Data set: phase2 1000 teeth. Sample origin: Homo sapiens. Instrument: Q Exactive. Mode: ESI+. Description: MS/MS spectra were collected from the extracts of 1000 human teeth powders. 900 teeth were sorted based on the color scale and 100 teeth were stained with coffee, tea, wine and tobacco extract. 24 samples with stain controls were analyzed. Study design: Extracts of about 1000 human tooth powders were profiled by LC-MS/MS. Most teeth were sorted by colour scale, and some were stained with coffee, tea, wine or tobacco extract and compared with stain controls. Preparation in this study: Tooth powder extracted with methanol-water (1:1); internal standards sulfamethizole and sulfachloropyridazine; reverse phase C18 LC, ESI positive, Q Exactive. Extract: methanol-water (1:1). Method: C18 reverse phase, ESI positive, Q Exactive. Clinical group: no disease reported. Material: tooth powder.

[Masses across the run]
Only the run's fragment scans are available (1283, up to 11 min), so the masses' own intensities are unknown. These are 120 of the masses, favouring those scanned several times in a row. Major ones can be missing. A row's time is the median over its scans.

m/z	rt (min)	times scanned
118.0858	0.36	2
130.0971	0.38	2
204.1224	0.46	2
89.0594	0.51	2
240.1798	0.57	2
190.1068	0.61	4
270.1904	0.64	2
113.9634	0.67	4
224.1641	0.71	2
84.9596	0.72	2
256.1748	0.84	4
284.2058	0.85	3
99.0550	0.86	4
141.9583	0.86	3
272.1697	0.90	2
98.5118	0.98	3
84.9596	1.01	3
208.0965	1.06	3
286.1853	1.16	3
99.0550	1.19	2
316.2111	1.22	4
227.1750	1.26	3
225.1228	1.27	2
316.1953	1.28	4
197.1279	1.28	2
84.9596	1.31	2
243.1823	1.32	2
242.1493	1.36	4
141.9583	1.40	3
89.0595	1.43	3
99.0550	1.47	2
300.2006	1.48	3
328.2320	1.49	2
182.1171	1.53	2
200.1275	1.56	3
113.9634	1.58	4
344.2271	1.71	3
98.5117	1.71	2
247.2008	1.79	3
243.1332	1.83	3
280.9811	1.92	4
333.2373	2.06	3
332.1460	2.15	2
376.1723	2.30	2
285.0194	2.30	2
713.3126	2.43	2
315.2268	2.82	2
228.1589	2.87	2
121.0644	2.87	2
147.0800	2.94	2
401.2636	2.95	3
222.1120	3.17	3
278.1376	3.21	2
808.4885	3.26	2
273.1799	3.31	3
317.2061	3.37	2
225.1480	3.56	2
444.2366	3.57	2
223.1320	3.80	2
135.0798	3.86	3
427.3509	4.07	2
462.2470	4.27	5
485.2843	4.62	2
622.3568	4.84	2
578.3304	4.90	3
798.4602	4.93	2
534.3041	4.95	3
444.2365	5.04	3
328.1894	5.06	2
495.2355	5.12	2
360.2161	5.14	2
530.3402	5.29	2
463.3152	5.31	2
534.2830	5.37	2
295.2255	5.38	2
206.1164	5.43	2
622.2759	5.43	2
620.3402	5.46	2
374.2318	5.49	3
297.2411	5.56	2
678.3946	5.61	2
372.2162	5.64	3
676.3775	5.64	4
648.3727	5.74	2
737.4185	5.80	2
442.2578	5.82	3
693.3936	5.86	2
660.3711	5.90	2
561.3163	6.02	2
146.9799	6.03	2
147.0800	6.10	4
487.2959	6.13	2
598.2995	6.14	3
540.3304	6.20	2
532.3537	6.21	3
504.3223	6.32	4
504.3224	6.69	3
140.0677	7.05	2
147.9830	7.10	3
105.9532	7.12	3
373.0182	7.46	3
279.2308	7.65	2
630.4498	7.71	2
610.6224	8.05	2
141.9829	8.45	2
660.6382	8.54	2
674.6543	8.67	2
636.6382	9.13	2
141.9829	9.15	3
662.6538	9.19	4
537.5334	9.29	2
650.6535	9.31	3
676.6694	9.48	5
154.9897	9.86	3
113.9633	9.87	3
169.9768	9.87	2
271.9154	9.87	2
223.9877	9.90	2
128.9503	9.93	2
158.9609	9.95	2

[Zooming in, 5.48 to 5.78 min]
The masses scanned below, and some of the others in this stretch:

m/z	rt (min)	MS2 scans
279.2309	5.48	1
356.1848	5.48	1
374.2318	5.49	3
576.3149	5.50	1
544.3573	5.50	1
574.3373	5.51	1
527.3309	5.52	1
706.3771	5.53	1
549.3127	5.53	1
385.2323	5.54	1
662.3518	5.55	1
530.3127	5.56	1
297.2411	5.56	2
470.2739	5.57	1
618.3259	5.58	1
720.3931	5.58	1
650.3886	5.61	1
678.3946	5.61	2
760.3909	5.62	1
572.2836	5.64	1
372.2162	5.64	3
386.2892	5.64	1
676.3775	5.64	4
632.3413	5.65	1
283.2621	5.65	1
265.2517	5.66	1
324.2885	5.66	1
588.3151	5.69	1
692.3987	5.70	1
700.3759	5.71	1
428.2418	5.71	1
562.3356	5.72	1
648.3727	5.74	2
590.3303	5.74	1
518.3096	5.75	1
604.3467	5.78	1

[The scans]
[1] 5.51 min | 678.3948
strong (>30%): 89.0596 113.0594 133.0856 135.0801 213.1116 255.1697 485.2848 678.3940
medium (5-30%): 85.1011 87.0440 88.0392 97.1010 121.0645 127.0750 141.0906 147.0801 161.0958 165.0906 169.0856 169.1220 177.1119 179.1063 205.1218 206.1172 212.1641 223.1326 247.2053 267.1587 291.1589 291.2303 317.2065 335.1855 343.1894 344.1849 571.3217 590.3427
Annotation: By mass alone: 169.1220 C10H17O2+, 141.0906 C8H13O2+, 135.0801 C9H11O+, 133.0856 C6H13O3+, 127.0750 C7H11O2+, 121.0645 C8H9O+, 113.0594 C6H9O2+, 97.1010 C7H13+, 89.0596 C4H9O2+, 88.0392 C3H6NO2+, 87.0440 C4H7O2+, 85.1011 C6H13+. Commonly read as 133.0856 (polyethylene glycol unit), 89.0596 (polyethylene glycol unit), though other structures fit. Formula: undetermined. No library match.

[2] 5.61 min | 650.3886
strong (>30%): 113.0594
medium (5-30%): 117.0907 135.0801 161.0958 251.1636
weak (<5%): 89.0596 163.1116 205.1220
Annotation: Tentative formulas, best first: C35H56NO10+, score 0.64. The first would be C35H52O10 as [M+NH4]+. Under C35H56NO10+: peaks explained: 251.1636 C15H23O3+, 161.0958 C11H13O+, 135.0801 C9H11O+, 117.0907 C6H13O2+, 113.0594 C6H9O2+. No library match.

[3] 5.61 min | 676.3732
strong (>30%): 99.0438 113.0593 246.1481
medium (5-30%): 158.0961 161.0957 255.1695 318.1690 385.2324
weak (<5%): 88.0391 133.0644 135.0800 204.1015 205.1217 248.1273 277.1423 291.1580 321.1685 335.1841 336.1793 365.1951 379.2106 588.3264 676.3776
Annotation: By mass alone: 158.0961 C11H12N+, 113.0593 C6H9O2+, 99.0438 C5H7O2+. Formula: undetermined. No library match.

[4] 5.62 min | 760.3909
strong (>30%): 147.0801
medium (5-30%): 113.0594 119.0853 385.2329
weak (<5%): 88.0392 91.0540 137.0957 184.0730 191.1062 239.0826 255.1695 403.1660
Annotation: By mass alone: 119.0853 C9H11+, 113.0594 C6H9O2+. Formula: undetermined. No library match.

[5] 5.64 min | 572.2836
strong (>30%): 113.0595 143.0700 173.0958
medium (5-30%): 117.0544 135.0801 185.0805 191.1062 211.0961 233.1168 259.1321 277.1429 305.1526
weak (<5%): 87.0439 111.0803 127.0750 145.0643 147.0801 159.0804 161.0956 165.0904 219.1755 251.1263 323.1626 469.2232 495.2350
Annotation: C31H42NO9+; most likely C31H38O9 as [M+NH4]+. No structure assigned. (p = 0.99). Likely class: Benzene and substituted derivatives.
Structure candidates for C31H38O9 [M+NH4]+, most likely first:
C=C(C)C(=O)OCC(O)COc1ccc(C(C)(C)c2ccc(OCC(COC(=O)C(=C)C)OC(C)=O)cc2)cc1 (in silico) (0.16)
none of these (0.84)
Assigned peaks:
305.1526: C21H21O2+
277.1429: C16H21O4+
259.1321: C16H19O3+
233.1168: C14H17O3+
211.0961: C11H15O4+
191.1062: C12H15O2+
185.0805: C9H13O4+
173.0958: C12H13O+
143.0700: C7H11O3+
135.0801: C9H11O+
117.0544: C5H9O3+
113.0595: C6H9O2+
87.0439: C4H7O2+

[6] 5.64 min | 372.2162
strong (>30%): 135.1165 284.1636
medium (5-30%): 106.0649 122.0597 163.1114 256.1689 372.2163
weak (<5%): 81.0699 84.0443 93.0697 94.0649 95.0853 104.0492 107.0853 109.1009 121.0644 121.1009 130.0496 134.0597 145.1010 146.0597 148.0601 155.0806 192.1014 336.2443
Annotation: Composition C22H30NO4+; not identified further. (p = 0.98).
Assigned peaks:
372.2163: C22H30NO4+ (precursor)
284.1636: C18H22NO2+ (C4H8O2 lost)
256.1689: C17H22NO+ (C5H8O3 lost)
163.1114: C11H15O+
135.1165: C10H15+
122.0597: C7H8NO+
106.0649: C7H8N+
94.0649: C6H8N+

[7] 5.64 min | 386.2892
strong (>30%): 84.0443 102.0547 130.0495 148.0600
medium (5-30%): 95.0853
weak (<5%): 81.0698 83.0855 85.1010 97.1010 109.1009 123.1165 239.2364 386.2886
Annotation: C21H39NO5, [M+H]+, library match (level 2). SMILES C(CCCCC)CCCCCCCCCC(=O)NC(CCC(=O)O)C(=O)O The spectrum does not place double bonds or branches.
Assigned peaks:
386.2886: C21H40NO5+ (precursor)
239.2364: C16H31O+ (C5H9NO4 lost)
148.0600: C5H10NO4+
130.0495: C5H8NO3+
123.1165: C9H15+
109.1009: C8H13+
102.0547: C4H8NO2+
97.1010: C7H13+
95.0853: C7H11+
85.1010: C6H13+
84.0443: C4H6NO+
83.0855: C6H11+
81.0698: C6H9+

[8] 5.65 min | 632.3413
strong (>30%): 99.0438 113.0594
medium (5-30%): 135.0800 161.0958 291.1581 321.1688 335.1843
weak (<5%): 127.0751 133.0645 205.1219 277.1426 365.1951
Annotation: C34H50NO10+; most likely C34H46O10 as [M+NH4]+. No structure assigned. (p = 0.98). Likely class: Benzene and substituted derivatives.
Structure candidates for C34H46O10 [M+NH4]+, most likely first:
C=CC(=O)OCCOCCOCCOc1ccc(C(C)(C)c2ccc(OCCOCCOCCOC(=O)C(=C)C)cc2)cc1 (in silico) (0.16)
none of these (0.84)
Assigned peaks:
335.1843: C19H27O5+
321.1688: C18H25O5+
291.1581: C17H23O4+
277.1426: C16H21O4+
161.0958: C11H13O+
135.0800: C9H11O+
113.0594: C6H9O2+
99.0438: C5H7O2+

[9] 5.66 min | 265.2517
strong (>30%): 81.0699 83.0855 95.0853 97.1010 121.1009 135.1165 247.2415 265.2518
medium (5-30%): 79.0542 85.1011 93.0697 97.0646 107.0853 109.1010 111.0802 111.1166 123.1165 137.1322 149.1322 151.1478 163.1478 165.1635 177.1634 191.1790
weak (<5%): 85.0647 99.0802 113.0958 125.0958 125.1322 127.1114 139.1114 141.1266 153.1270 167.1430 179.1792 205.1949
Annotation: Composition C18H33O+; not identified further. (p = 1.00). Likely class: Fatty Acyls.
Assigned peaks:
265.2518: C18H33O+ (precursor)
247.2415: C18H31+ (H2O lost)
191.1790: C14H23+ (C4H10O lost)
177.1634: C13H21+ (C5H12O lost)
165.1635: C12H21+ (C6H12O lost)
163.1478: C12H19+ (C6H14O lost)
151.1478: C11H19+ (C7H14O lost)
149.1322: C11H17+ (C7H16O lost)
139.1114: C9H15O+ (C9H18 lost)
137.1322: C10H17+ (C8H16O lost)
135.1165: C10H15+ (C8H18O lost)
125.1322: C9H17+ (C9H16O lost)
125.0958: C8H13O+ (C10H20 lost)
123.1165: C9H15+ (C9H18O lost)
121.1009: C9H13+ (C9H20O lost)
113.0958: C7H13O+ (C11H20 lost)
111.1166: C8H15+ (C10H18O lost)
111.0802: C7H11O+ (C11H22 lost)
109.1010: C8H13+ (C10H20O lost)
107.0853: C8H11+ (C10H22O lost)
99.0802: C6H11O+ (C12H22 lost)
97.1010: C7H13+ (C11H20O lost)
97.0646: C6H9O+ (C12H24 lost)
95.0853: C7H11+ (C11H22O lost)
93.0697: C7H9+ (C11H24O lost)
85.1011: C6H13+ (C12H20O lost)
85.0647: C5H9O+ (C13H24 lost)
83.0855: C6H11+ (C12H22O lost)
81.0699: C6H9+ (C12H24O lost)
79.0542: C6H7+ (C12H26O lost)

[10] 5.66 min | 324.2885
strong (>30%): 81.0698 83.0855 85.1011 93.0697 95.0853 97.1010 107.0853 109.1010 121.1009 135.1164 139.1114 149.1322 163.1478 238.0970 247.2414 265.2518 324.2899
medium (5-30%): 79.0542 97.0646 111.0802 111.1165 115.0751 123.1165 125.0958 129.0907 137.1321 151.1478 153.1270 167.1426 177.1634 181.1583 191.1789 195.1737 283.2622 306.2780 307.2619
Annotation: Composition C20H38NO2+; not identified further. (p = 0.98).
Assigned peaks:
324.2899: C20H38NO2+ (precursor)
307.2619: C20H35O2+ (NH3 lost)
306.2780: C20H36NO+ (H2O lost)
283.2622: C18H35O2+ (C2H3N lost)
265.2518: C18H33O+ (C2H5NO lost)
247.2414: C18H31+ (C2H7NO2 lost)
195.1737: C13H23O+ (C7H15NO lost)
191.1789: C14H23+ (C6H15NO2 lost)
181.1583: C12H21O+ (C8H17NO lost)
177.1634: C13H21+ (C7H17NO2 lost)
167.1426: C11H19O+ (C9H19NO lost)
163.1478: C12H19+ (C8H19NO2 lost)
153.1270: C10H17O+ (C10H21NO lost)
151.1478: C11H19+ (C9H19NO2 lost)
149.1322: C11H17+ (C9H21NO2 lost)
139.1114: C9H15O+ (C11H23NO lost)
137.1321: C10H17+ (C10H21NO2 lost)
135.1164: C10H15+ (C10H23NO2 lost)
129.0907: C7H13O2+ (C13H25N lost)
125.0958: C8H13O+ (C12H25NO lost)
123.1165: C9H15+
121.1009: C9H13+
115.0751: C6H11O2+
111.1165: C8H15+
111.0802: C7H11O+
109.1010: C8H13+
107.0853: C8H11+
97.1010: C7H13+
97.0646: C6H9O+
95.0853: C7H11+
93.0697: C7H9+
85.1011: C6H13+
83.0855: C6H11+
81.0698: C6H9+
79.0542: C6H7+

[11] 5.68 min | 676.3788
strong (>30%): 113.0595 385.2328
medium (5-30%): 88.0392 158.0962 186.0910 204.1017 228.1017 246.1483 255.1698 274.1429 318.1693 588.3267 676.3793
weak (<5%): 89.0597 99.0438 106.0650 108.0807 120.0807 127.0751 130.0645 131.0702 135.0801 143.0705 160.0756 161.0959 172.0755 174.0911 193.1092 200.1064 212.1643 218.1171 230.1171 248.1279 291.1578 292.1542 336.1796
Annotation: By mass alone: 158.0962 C11H12N+, 113.0595 C6H9O2+, 88.0392 C3H6NO2+. Tentative formulas, best first: C35H54N3O10+, score 0.10. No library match.

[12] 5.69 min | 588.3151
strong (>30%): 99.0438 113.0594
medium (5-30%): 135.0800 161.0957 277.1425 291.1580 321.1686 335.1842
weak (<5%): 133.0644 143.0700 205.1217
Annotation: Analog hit: a known compound | C=C(C)C(=O)OCCOCCOCCOc1ccc(C(C)(C)c2ccc(OCCOCCOCCOC(=O)C(=C)C)cc2)cc1 | [M+NH4]+ | delta -58.0419 | -C3H6O. That gives C32H42O9 ([M+NH4]+). The link is tentative.
Assigned peaks:
335.1842: C19H27O5+
321.1686: C18H25O5+
291.1580: C17H23O4+
277.1425: C16H21O4+
205.1217: C13H17O2+
161.0957: C11H13O+
135.0800: C9H11O+
113.0594: C6H9O2+
99.0438: C5H7O2+

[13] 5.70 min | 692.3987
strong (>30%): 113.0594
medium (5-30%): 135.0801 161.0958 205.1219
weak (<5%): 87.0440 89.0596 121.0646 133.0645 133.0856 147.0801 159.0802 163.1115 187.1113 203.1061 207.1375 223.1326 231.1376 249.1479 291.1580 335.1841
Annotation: Tentative composition C37H58NO11+. This ion alone may not settle the call. (p = 0.86).
Assigned peaks:
205.1219: C13H17O2+
161.0958: C11H13O+
135.0801: C9H11O+
113.0594: C6H9O2+

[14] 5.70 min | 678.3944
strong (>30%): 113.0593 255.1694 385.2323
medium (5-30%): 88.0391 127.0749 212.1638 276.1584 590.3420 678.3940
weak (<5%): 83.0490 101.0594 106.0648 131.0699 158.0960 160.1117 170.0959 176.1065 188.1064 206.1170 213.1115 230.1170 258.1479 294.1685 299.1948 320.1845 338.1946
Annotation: By mass alone: 127.0749 C7H11O2+, 113.0593 C6H9O2+, 88.0391 C3H6NO2+. Formula: undetermined. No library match.

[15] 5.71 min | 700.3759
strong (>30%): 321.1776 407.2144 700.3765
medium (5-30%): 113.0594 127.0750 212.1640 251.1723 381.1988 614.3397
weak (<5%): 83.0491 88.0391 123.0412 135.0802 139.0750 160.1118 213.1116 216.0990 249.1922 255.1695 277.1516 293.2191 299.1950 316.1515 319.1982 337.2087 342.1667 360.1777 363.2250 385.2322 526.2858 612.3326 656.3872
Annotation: By mass alone: 160.1118 C11H14N+, 127.0750 C7H11O2+, 113.0594 C6H9O2+, 88.0391 C3H6NO2+. Formula: undetermined. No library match.

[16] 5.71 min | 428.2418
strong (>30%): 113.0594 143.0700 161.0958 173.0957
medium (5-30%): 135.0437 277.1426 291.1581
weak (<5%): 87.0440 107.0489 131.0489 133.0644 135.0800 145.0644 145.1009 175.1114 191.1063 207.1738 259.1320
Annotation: Composition C25H34NO5+; not identified further. (p = 0.96). Likely class: Benzene and substituted derivatives.
Assigned peaks:
291.1581: C17H23O4+ (C8H11NO lost)
277.1426: C16H21O4+ (C9H13NO lost)
173.0957: C12H13O+
161.0958: C11H13O+
143.0700: C7H11O3+
135.0437: C8H7O2+
133.0644: C9H9O+
113.0594: C6H9O2+

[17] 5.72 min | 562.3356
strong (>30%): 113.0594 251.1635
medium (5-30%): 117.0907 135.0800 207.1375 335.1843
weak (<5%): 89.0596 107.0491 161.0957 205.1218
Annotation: C31H48NO8+; most likely C31H44O8 as [M+NH4]+. No structure assigned. (p = 0.97). Likely class: Benzene and substituted derivatives.
Assigned peaks:
335.1843: C19H27O5+
251.1635: C15H23O3+
207.1375: C13H19O2+
161.0957: C11H13O+
135.0800: C9H11O+
117.0907: C6H13O2+
113.0594: C6H9O2+

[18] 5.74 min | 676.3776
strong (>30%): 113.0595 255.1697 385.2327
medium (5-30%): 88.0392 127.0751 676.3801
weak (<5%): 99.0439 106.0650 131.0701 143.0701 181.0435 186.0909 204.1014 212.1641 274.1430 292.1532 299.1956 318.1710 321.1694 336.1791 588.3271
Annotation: By mass alone: 127.0751 C7H11O2+, 113.0595 C6H9O2+, 88.0392 C3H6NO2+. Tentative formulas, best first: C35H54N3O10+, score 0.13. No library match.

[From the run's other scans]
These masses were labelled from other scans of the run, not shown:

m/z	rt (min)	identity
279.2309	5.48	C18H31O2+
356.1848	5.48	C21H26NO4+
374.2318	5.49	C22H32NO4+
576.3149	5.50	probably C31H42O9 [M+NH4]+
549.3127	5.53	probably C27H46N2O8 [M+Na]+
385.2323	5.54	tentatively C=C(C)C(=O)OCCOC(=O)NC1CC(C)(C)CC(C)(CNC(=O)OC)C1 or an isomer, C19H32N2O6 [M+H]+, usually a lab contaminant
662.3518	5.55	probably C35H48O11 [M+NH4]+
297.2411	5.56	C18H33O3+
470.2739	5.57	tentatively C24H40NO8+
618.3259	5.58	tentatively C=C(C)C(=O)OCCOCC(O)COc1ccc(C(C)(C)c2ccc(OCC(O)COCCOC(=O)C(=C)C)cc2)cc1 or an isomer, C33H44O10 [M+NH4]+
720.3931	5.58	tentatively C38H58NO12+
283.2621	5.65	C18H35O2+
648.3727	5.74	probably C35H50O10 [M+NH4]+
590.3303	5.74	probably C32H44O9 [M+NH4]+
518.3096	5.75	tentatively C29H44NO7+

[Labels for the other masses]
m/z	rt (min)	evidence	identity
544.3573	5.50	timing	probably [M+NH4]+ of the molecule that gives 549.3127 (C27H46N2O8)
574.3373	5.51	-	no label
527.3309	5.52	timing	probably [M+H]+ of the molecule that gives 549.3127 (C27H46N2O8)
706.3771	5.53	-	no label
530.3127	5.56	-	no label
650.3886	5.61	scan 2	no label
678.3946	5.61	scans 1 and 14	no label
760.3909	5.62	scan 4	no label
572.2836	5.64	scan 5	probably C31H38O9 [M+NH4]+
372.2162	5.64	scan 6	C22H30NO4+
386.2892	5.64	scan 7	putatively CCCCCCCCCCCCCCCC(=O)NC(CCC(=O)O)C(=O)O or an isomer, C21H39NO5 [M+H]+
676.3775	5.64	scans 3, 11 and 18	no label
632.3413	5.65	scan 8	probably C34H46O10 [M+NH4]+
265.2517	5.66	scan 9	C18H33O+
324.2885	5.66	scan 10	C20H38NO2+
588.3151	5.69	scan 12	probably C32H42O9 [M+NH4]+
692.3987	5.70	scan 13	tentatively C37H58NO11+
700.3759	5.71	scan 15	no label
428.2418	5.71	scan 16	C25H34NO5+
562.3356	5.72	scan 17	probably C31H44O8 [M+NH4]+
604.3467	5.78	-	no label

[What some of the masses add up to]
- At 5.53 min, 3 masses probably come from one molecule, C27H46N2O8: 549.3127 [M+Na]+, 527.3309 [M+H]+ and 544.3573 [M+NH4]+.